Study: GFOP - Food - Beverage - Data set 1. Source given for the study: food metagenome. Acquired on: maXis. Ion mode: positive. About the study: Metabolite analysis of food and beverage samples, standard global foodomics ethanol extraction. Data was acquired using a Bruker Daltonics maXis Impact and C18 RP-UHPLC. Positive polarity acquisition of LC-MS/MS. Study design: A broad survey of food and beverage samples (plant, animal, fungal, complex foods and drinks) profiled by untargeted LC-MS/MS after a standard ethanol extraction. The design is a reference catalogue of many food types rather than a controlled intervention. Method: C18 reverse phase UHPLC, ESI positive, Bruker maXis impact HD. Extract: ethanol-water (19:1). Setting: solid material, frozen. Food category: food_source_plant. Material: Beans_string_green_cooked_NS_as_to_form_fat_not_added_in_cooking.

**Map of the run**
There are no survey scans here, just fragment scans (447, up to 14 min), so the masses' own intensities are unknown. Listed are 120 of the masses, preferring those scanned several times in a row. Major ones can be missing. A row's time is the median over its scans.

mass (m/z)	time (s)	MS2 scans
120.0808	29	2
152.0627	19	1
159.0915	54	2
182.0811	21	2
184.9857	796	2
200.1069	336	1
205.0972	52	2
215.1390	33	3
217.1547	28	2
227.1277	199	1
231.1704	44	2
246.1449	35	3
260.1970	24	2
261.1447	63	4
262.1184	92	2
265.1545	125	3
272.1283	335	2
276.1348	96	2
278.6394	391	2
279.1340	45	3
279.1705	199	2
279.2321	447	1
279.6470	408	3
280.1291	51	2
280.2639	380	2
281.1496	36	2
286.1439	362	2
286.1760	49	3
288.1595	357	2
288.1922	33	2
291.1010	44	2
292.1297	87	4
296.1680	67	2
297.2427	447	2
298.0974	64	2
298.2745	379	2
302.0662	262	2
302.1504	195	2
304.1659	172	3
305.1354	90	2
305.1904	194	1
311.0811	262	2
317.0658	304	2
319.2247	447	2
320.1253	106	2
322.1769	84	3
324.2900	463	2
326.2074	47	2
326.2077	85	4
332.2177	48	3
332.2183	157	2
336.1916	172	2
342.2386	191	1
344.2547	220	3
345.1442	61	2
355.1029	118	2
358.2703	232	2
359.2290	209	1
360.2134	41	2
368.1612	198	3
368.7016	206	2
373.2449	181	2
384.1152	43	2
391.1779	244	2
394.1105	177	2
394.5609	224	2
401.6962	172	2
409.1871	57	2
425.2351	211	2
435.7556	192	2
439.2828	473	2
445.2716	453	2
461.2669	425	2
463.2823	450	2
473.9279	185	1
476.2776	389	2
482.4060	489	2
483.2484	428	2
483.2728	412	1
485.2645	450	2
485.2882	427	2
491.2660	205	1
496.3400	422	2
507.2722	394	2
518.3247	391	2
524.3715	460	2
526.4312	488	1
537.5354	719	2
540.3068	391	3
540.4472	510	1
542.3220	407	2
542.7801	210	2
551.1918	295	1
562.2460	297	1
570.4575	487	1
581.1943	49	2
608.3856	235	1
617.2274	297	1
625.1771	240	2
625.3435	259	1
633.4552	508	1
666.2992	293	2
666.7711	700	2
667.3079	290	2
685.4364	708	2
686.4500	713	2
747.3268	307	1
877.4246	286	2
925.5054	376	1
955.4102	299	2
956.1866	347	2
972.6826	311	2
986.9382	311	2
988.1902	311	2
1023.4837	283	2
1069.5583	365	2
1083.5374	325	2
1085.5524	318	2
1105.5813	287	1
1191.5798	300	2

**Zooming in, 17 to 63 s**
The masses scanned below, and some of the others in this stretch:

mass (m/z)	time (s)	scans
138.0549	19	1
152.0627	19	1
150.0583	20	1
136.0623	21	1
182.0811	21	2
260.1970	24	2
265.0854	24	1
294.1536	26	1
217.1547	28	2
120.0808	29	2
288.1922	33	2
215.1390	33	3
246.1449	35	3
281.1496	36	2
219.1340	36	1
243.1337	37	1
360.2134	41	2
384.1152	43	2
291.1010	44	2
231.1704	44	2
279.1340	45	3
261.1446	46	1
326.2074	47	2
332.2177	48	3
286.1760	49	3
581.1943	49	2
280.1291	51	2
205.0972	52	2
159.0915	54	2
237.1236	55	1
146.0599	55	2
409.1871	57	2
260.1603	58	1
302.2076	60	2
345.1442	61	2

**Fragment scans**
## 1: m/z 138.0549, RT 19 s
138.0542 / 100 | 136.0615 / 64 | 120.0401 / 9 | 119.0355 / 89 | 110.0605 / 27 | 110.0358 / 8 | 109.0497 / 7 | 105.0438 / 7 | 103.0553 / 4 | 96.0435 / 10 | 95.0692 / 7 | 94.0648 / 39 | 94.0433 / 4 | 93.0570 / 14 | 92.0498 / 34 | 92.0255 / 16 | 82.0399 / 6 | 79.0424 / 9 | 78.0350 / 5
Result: Ion formula C7H8NO2+; adduct and structure open.

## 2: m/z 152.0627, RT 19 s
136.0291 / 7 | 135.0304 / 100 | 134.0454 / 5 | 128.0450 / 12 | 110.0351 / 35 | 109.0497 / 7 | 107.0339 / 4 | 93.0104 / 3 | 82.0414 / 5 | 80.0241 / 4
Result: No confident match or formula.

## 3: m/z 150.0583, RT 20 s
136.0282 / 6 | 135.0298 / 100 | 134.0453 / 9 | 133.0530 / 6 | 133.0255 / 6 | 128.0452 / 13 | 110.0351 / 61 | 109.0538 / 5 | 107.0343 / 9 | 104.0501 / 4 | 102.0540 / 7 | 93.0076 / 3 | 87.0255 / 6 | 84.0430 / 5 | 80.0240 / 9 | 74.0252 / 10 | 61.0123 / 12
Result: Ion formula C5H12NO2S+; adduct and structure open. A better scan would help confirm this. Much of the strong signal is not assigned to this ion.

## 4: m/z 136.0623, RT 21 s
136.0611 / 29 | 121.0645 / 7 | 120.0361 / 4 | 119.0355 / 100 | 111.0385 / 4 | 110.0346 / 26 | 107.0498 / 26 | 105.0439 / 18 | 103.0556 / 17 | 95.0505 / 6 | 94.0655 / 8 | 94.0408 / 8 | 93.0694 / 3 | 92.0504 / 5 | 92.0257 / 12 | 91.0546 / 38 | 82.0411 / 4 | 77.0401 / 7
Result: Tentative composition C5H6N5+. A better scan would help confirm this.

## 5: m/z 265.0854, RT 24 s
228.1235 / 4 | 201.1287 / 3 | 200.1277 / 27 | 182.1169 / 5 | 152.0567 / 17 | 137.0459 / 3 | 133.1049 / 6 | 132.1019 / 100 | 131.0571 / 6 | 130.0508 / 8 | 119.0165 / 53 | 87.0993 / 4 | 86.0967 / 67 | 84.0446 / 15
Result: Tentatively CC(CSCC(N)C(=O)NCC(=O)O)C(=O)O or a related isomer (C9H16N2O5S, [M+H]+). Confidence 0.57. Likely class: Carboxylic acids and derivatives. A better scan would help confirm this.
Fragment ions:
m/z 132.1019 C6H14NO2+
m/z 130.0508 C5H8NO3+
m/z 119.0165 C4H7O2S+
m/z 86.0967 C5H12N+
m/z 84.0446 C4H6NO+

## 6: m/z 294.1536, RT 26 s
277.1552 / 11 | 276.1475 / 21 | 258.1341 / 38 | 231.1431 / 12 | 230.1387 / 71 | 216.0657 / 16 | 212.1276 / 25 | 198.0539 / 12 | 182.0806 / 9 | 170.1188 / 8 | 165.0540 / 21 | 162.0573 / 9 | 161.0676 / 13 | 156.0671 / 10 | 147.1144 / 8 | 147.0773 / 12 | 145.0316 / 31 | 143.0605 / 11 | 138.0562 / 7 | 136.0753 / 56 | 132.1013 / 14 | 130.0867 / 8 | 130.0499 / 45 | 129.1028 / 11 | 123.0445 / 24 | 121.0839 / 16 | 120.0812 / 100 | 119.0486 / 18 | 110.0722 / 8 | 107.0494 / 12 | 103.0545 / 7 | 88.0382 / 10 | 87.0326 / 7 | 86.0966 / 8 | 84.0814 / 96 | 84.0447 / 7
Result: Tentatively CC(C)CC(NC(C=O)C(O)C(O)C(O)CO)C(=O)O or a related isomer (C12H23NO7, [M+H]+). Confidence 0.54.
Fragment ions:
m/z 258.1341 C12H20NO5+
m/z 230.1387 C11H20NO4+
m/z 212.1276 C11H18NO3+
m/z 182.0806 C9H12NO3+
m/z 165.0540 C9H9O3+
m/z 136.0753 C8H10NO+
m/z 132.1013 C6H14NO2+
m/z 130.0867 C6H12NO2+
m/z 130.0499 C5H8NO3+
m/z 123.0445 C7H7O2+
m/z 120.0812 C8H10N+
m/z 119.0486 C8H7O+
m/z 107.0494 C7H7O+
m/z 103.0545 C8H7+
m/z 86.0966 C5H12N+
m/z 84.0814 C5H10N+
m/z 84.0447 C4H6NO+
Chance of each structure for C12H23NO7 [M+H]+:
CC(C)CC(NC(C=O)C(O)C(O)C(O)CO)C(=O)O: 0.38
CCC(C)C(NC(C=O)C(O)C(O)C(O)CO)C(=O)O (in silico): 0.05
other: 0.57

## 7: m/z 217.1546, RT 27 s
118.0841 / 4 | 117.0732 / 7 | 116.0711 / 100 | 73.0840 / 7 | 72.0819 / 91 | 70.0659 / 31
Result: Ion C10H21N2O3+, likely [M+H]+ of C10H20N2O3; structure open. Confidence 0.92. Likely class: Carboxylic acids and derivatives. A better scan would help confirm this.
Fragment ions:
m/z 116.0711 C5H10NO2+
m/z 72.0819 C4H10N+
m/z 70.0659 C4H8N+

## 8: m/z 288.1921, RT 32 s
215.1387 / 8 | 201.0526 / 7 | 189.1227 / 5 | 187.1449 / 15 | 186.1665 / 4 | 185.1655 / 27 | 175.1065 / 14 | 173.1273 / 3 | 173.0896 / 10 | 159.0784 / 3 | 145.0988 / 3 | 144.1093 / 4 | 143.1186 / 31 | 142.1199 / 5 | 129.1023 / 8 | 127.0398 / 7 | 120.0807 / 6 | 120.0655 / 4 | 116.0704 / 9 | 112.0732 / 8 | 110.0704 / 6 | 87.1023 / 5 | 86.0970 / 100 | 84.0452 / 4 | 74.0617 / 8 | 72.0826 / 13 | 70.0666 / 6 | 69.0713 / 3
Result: Ion C13H26N3O4+, likely [M+H]+ of C13H25N3O4; structure open. Confidence 0.79.
Fragment ions:
m/z 215.1387 C10H19N2O3+
m/z 189.1227 C8H17N2O3+
m/z 187.1449 C9H19N2O2+
m/z 185.1655 C10H21N2O+
m/z 143.1186 C7H15N2O+
m/z 129.1023 C6H13N2O+
m/z 127.0398 C6H7O3+
m/z 120.0807 C8H10N+
m/z 116.0704 C5H10NO2+
m/z 110.0704 C5H8N3+
m/z 86.0970 C5H12N+
m/z 84.0452 C4H6NO+
Chance of each structure for C13H25N3O4 [M+H]+:
Leu-Gly-Val, CC(C)CC(N)C(=O)NCC(=O)NC(C(=O)O)C(C)C: 0.10
Gly-Ile-Val, CCC(C)C(NC(=O)CN)C(=O)NC(C(=O)O)C(C)C: 0.08
Gly-Leu-Val, CC(C)CC(NC(=O)CN)C(=O)NC(C(=O)O)C(C)C: 0.07
Ile-Gly-Val, CCC(C)C(N)C(=O)NCC(=O)NC(C(=O)O)C(C)C: 0.04
other: 0.71

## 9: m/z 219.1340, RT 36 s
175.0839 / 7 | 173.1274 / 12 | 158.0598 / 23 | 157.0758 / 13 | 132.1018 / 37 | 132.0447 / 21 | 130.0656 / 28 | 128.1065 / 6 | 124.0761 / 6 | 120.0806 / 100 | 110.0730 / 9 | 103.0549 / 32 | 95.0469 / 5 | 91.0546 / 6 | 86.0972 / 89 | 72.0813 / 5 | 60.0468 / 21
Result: Tentatively Serylleucine, CC(C)CC(NC(=O)C(N)CO)C(=O)O or a related isomer (C9H18N2O4, [M+H]+). Confidence 0.50. Likely class: Carboxylic acids and derivatives.
Fragment ions:
m/z 132.1018 C6H14NO2+
m/z 130.0656 C9H8N+
m/z 128.1065 C7H14NO+
m/z 124.0761 C7H10NO+
m/z 120.0806 C8H10N+
m/z 103.0549 C8H7+
m/z 91.0546 C7H7+
m/z 86.0972 C5H12N+
m/z 72.0813 C4H10N+
Chance of each structure for C9H18N2O4 [M+H]+:
Serylleucine, CC(C)CC(NC(=O)C(N)CO)C(=O)O: 0.19
Ser-Ile, CCC(C)C(NC(=O)C(N)CO)C(=O)O: 0.06
Leu-Ser, CC(C)CC(N)C(=O)NC(CO)C(=O)O: 0.03
other: 0.72

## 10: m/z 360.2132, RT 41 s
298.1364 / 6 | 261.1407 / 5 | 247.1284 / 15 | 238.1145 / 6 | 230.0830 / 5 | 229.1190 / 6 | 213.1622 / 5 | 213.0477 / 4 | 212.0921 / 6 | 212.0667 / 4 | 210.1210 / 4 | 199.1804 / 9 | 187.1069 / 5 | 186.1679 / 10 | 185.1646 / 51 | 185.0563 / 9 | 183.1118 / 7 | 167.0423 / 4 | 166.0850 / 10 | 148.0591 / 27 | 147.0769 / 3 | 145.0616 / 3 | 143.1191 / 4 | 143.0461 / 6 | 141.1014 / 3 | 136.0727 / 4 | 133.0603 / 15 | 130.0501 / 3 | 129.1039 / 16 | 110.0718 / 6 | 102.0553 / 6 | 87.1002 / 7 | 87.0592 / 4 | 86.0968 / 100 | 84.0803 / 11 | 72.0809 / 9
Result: Ion C16H30N3O6+, likely [M+H]+ of C16H29N3O6; structure open. Confidence 0.96.
Fragment ions:
m/z 247.1284 C10H19N2O5+
m/z 229.1190 C10H17N2O4+
m/z 212.0921 C10H14NO4+
m/z 199.1804 C11H23N2O+
m/z 185.1646 C10H21N2O+
m/z 185.0563 C7H9N2O4+
m/z 143.0461 C5H7N2O3+
m/z 133.0603 C4H9N2O3+
m/z 110.0718 C5H8N3+
m/z 102.0553 C4H8NO2+
m/z 86.0968 C5H12N+
m/z 84.0803 C5H10N+
m/z 72.0809 C4H10N+

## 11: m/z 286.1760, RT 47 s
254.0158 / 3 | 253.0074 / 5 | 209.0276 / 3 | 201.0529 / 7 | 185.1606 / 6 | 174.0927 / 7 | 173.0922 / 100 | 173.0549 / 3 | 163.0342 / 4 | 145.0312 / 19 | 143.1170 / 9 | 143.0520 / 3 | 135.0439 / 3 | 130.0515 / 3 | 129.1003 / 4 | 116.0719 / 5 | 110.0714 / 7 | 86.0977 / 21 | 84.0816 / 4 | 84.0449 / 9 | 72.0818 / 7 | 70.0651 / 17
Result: Ion C13H24N3O4+, likely [M+H]+ of C13H23N3O4; structure open. A better scan would help confirm this. Confidence 0.75.
Fragment ions:
m/z 173.0922 C7H13N2O3+
m/z 110.0714 C5H8N3+
m/z 84.0449 C4H6NO+
m/z 72.0818 C4H10N+
m/z 70.0651 C4H8N+
Chance of each structure for C13H23N3O4 [M+H]+:
Leu-Pro-Gly, CC(C)CC(N)C(=O)N1CCCC1C(=O)NCC(=O)O: 0.25
Ile-Pro-Gly, CCC(C)C(N)C(=O)N1CCCC1C(=O)NCC(=O)O: 0.08
CC(C)CC(N)C(=O)NCC(=O)N1CCCC1C(=O)O: 0.03
other: 0.64

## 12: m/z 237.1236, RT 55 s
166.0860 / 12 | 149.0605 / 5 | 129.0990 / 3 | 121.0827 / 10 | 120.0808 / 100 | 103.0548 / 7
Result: Ion C12H17N2O3+, likely [M+H]+ of C12H16N2O3; structure open. Confidence 0.97. Likely class: Carboxylic acids and derivatives.
Fragment ions:
m/z 166.0860 C9H12NO2+
m/z 149.0605 C9H9O2+
m/z 120.0808 C8H10N+
m/z 103.0548 C8H7+
Chance of each structure for C12H16N2O3 [M+H]+:
2-(ethylcarbamoylamino)-3-phenylpropanoic acid, CCNC(=O)NC(Cc1ccccc1)C(=O)O: 0.14
Ala-phe, CC(N)C(=O)NC(Cc1ccccc1)C(=O)O: 0.11
beta-Ala-Phe, NCCC(=O)NC(Cc1ccccc1)C(=O)O: 0.05
other: 0.70

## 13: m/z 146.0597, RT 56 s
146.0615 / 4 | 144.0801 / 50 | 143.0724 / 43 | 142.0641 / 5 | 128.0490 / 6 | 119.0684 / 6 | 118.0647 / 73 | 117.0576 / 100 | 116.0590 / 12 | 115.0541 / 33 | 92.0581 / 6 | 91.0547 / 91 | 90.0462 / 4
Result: Ion formula C9H8NO+; adduct and structure open. Confidence 1.00. Likely class: Indoles and derivatives.
Fragment ions:
m/z 146.0615 C9H8NO+ (precursor)
m/z 128.0490 C9H6N+
m/z 118.0647 C8H8N+
m/z 117.0576 C8H7N+•
m/z 91.0547 C7H7+

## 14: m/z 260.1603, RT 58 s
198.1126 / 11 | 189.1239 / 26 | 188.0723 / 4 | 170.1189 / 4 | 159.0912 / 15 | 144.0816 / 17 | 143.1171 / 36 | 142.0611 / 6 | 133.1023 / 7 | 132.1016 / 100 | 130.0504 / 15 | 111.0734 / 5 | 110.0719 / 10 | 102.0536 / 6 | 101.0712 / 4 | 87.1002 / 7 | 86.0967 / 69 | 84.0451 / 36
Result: Ion C11H22N3O4+, likely [M+H]+ of C11H21N3O4; structure open. Confidence 0.95.
Fragment ions:
m/z 198.1126 C10H16NO3+
m/z 189.1239 C8H17N2O3+
m/z 159.0912 C10H11N2+
m/z 144.0816 C10H10N+
m/z 143.1171 C7H15N2O+
m/z 142.0611 C5H8N3O2+
m/z 132.1016 C6H14NO2+
m/z 130.0504 C5H8NO3+
m/z 110.0719 C5H8N3+
m/z 101.0712 C4H9N2O+
m/z 86.0967 C5H12N+
m/z 84.0451 C4H6NO+
Chance of each structure for C11H21N3O4 [M+H]+:
Ala-Gly-Ile, CCC(C)C(NC(=O)CNC(=O)C(C)N)C(=O)O: 0.11
Ala-Gly-Leu, CC(C)CC(NC(=O)CNC(=O)C(C)N)C(=O)O: 0.03
other: 0.86

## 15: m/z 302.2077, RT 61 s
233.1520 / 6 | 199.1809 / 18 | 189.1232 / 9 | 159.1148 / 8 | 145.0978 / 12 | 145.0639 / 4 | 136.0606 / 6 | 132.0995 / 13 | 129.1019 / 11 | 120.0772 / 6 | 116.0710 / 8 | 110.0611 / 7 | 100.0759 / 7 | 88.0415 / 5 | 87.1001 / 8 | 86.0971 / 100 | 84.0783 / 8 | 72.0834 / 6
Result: Ion C14H28N3O4+, likely [M+H]+ of C14H27N3O4; structure open. Confidence 0.97.
Fragment ions:
m/z 199.1809 C11H23N2O+
m/z 189.1232 C8H17N2O3+
m/z 145.0978 C6H13N2O2+
m/z 136.0606 C4H10NO4+
m/z 129.1019 C6H13N2O+
m/z 120.0772 C3H10N3O2+
m/z 116.0710 C5H10NO2+
m/z 110.0611 C6H8NO+
m/z 100.0759 C5H10NO+
m/z 86.0971 C5H12N+

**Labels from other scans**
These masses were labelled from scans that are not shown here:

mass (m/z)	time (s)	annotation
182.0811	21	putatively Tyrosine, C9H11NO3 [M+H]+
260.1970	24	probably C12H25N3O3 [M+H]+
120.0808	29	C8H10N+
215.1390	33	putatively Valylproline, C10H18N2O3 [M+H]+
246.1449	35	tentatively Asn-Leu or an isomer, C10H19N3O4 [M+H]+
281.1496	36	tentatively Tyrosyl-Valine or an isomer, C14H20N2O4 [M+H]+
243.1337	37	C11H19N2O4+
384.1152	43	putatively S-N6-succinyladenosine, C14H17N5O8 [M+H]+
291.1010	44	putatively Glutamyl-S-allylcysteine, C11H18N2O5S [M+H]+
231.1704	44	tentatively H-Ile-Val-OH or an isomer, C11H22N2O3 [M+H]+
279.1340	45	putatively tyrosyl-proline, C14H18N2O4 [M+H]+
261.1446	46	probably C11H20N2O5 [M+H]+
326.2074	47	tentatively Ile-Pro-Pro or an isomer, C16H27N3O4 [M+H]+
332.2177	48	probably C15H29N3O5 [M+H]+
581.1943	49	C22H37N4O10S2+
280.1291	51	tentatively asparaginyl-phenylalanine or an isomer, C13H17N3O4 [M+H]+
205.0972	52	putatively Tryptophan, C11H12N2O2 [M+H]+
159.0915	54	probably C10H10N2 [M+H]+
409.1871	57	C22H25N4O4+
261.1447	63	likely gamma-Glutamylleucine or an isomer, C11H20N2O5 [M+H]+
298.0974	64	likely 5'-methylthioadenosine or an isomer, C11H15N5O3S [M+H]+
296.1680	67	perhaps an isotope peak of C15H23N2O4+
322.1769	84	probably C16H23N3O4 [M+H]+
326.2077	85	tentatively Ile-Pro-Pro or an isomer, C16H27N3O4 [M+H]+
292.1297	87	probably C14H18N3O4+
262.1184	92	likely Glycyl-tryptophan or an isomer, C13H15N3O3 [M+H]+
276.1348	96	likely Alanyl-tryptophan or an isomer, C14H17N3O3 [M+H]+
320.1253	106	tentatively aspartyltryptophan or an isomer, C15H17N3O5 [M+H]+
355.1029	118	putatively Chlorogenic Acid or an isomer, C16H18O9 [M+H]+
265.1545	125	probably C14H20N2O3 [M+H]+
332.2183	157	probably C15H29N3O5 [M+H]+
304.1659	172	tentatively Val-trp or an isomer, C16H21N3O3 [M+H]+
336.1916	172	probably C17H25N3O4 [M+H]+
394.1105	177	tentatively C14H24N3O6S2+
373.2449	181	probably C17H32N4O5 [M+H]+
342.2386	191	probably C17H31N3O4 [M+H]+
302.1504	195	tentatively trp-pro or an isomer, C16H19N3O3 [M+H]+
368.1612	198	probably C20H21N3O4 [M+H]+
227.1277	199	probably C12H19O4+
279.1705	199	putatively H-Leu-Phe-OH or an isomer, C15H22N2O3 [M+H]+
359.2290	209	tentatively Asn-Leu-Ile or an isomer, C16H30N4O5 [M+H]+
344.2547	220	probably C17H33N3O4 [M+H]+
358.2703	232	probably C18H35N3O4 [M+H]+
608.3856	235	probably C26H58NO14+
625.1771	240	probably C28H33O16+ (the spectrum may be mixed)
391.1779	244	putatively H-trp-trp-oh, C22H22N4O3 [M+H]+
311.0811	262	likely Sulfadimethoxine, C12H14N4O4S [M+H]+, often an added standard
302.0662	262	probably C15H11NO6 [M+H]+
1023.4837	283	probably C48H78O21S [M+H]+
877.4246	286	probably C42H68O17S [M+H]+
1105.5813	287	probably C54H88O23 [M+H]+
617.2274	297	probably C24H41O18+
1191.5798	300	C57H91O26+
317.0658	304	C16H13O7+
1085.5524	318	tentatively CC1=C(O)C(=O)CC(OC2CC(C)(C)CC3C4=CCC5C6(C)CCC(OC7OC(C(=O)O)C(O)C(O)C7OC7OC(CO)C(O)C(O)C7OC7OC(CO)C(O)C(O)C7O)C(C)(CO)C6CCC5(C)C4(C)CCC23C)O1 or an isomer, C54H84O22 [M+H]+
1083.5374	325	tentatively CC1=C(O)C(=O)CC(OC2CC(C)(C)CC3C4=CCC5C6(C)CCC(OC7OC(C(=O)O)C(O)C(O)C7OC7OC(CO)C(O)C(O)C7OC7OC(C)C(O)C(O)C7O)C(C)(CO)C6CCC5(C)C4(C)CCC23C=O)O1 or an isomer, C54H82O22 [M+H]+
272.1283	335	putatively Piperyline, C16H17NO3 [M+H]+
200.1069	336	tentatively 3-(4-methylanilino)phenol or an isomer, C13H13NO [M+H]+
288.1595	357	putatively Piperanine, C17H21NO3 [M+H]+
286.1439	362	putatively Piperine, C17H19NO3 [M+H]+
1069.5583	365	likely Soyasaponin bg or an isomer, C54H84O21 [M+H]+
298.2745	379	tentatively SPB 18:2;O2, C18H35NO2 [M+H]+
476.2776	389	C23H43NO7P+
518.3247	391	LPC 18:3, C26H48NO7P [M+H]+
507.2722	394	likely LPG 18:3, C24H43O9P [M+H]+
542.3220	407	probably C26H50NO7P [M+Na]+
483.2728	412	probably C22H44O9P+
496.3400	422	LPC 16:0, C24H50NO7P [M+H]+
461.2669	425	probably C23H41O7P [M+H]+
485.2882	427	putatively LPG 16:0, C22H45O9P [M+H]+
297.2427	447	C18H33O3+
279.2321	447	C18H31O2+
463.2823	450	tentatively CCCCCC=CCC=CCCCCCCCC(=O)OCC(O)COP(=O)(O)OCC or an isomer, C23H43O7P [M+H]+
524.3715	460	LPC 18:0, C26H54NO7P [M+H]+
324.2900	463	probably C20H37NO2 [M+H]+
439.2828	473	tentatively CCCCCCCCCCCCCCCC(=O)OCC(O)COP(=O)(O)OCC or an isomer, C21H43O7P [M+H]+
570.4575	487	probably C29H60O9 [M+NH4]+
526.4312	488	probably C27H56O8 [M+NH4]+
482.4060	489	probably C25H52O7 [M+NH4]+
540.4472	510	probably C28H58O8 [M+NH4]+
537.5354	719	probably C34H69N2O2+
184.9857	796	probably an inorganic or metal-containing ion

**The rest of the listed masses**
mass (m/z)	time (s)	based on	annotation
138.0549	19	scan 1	probably C7H8NO2+
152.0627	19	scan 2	no label
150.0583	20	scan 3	probably C5H12NO2S+ (the spectrum may be mixed)
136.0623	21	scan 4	tentatively C5H6N5+
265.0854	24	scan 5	tentatively CC(CSCC(N)C(=O)NCC(=O)O)C(=O)O or an isomer, C9H16N2O5S [M+H]+
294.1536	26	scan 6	tentatively CC(C)CC(NC(C=O)C(O)C(O)C(O)CO)C(=O)O or an isomer, C12H23NO7 [M+H]+
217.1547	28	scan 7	probably C10H20N2O3 [M+H]+
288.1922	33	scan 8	probably C13H25N3O4 [M+H]+
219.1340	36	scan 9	tentatively Serylleucine or an isomer, C9H18N2O4 [M+H]+
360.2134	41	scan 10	probably C16H29N3O6 [M+H]+
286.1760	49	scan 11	probably C13H23N3O4 [M+H]+
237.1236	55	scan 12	probably C12H16N2O3 [M+H]+
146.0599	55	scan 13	C9H8NO+
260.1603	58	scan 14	probably C11H21N3O4 [M+H]+
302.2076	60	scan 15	probably C14H27N3O4 [M+H]+
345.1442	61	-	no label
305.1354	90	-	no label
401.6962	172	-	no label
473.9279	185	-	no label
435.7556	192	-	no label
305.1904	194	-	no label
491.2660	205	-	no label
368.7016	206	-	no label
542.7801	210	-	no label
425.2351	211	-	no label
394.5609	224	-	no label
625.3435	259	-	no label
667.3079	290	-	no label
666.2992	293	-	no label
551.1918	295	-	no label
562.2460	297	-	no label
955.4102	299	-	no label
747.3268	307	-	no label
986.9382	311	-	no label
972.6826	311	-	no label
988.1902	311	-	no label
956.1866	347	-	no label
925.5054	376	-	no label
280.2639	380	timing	probably [M+H-H2O]+ of the molecule that gives 298.2745 (tentatively SPB 18:2;O2)
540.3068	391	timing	probably [M+Na]+ of the molecule that gives 518.3247 (LPC 18:3)
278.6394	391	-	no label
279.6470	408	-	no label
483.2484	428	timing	probably [M+Na]+ of the molecule that gives 461.2669 (C23H41O7P)
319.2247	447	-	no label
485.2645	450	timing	probably [M+Na]+ of the molecule that gives 463.2823 (tentatively CCCCCC=CCC=CCCCCCCCC(=O)OCC(O)COP(=O)(O)OCC or an isomer)
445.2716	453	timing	probably [M+H-H2O]+ of the molecule that gives 463.2823 (tentatively CCCCCC=CCC=CCCCCCCCC(=O)OCC(O)COP(=O)(O)OCC or an isomer)
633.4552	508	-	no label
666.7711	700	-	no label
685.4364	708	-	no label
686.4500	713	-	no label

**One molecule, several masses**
- At 379 s, 2 masses probably come from one molecule, tentatively SPB 18:2;O2 (C18H35NO2): 298.2745 [M+H]+ and 280.2639 [M+H-H2O]+.
- At 391 s, 2 masses probably come from one molecule, LPC 18:3 (C26H48NO7P): 518.3247 [M+H]+ and 540.3068 [M+Na]+.
- At 425 s, 2 masses probably come from one molecule, C23H41O7P: 461.2669 [M+H]+ and 483.2484 [M+Na]+.
- At 450 s, 3 masses probably come from one molecule, tentatively CCCCCC=CCC=CCCCCCCCC(=O)OCC(O)COP(=O)(O)OCC or an isomer (C23H43O7P): 463.2823 [M+H]+, 485.2645 [M+Na]+ and 445.2716 [M+H-H2O]+.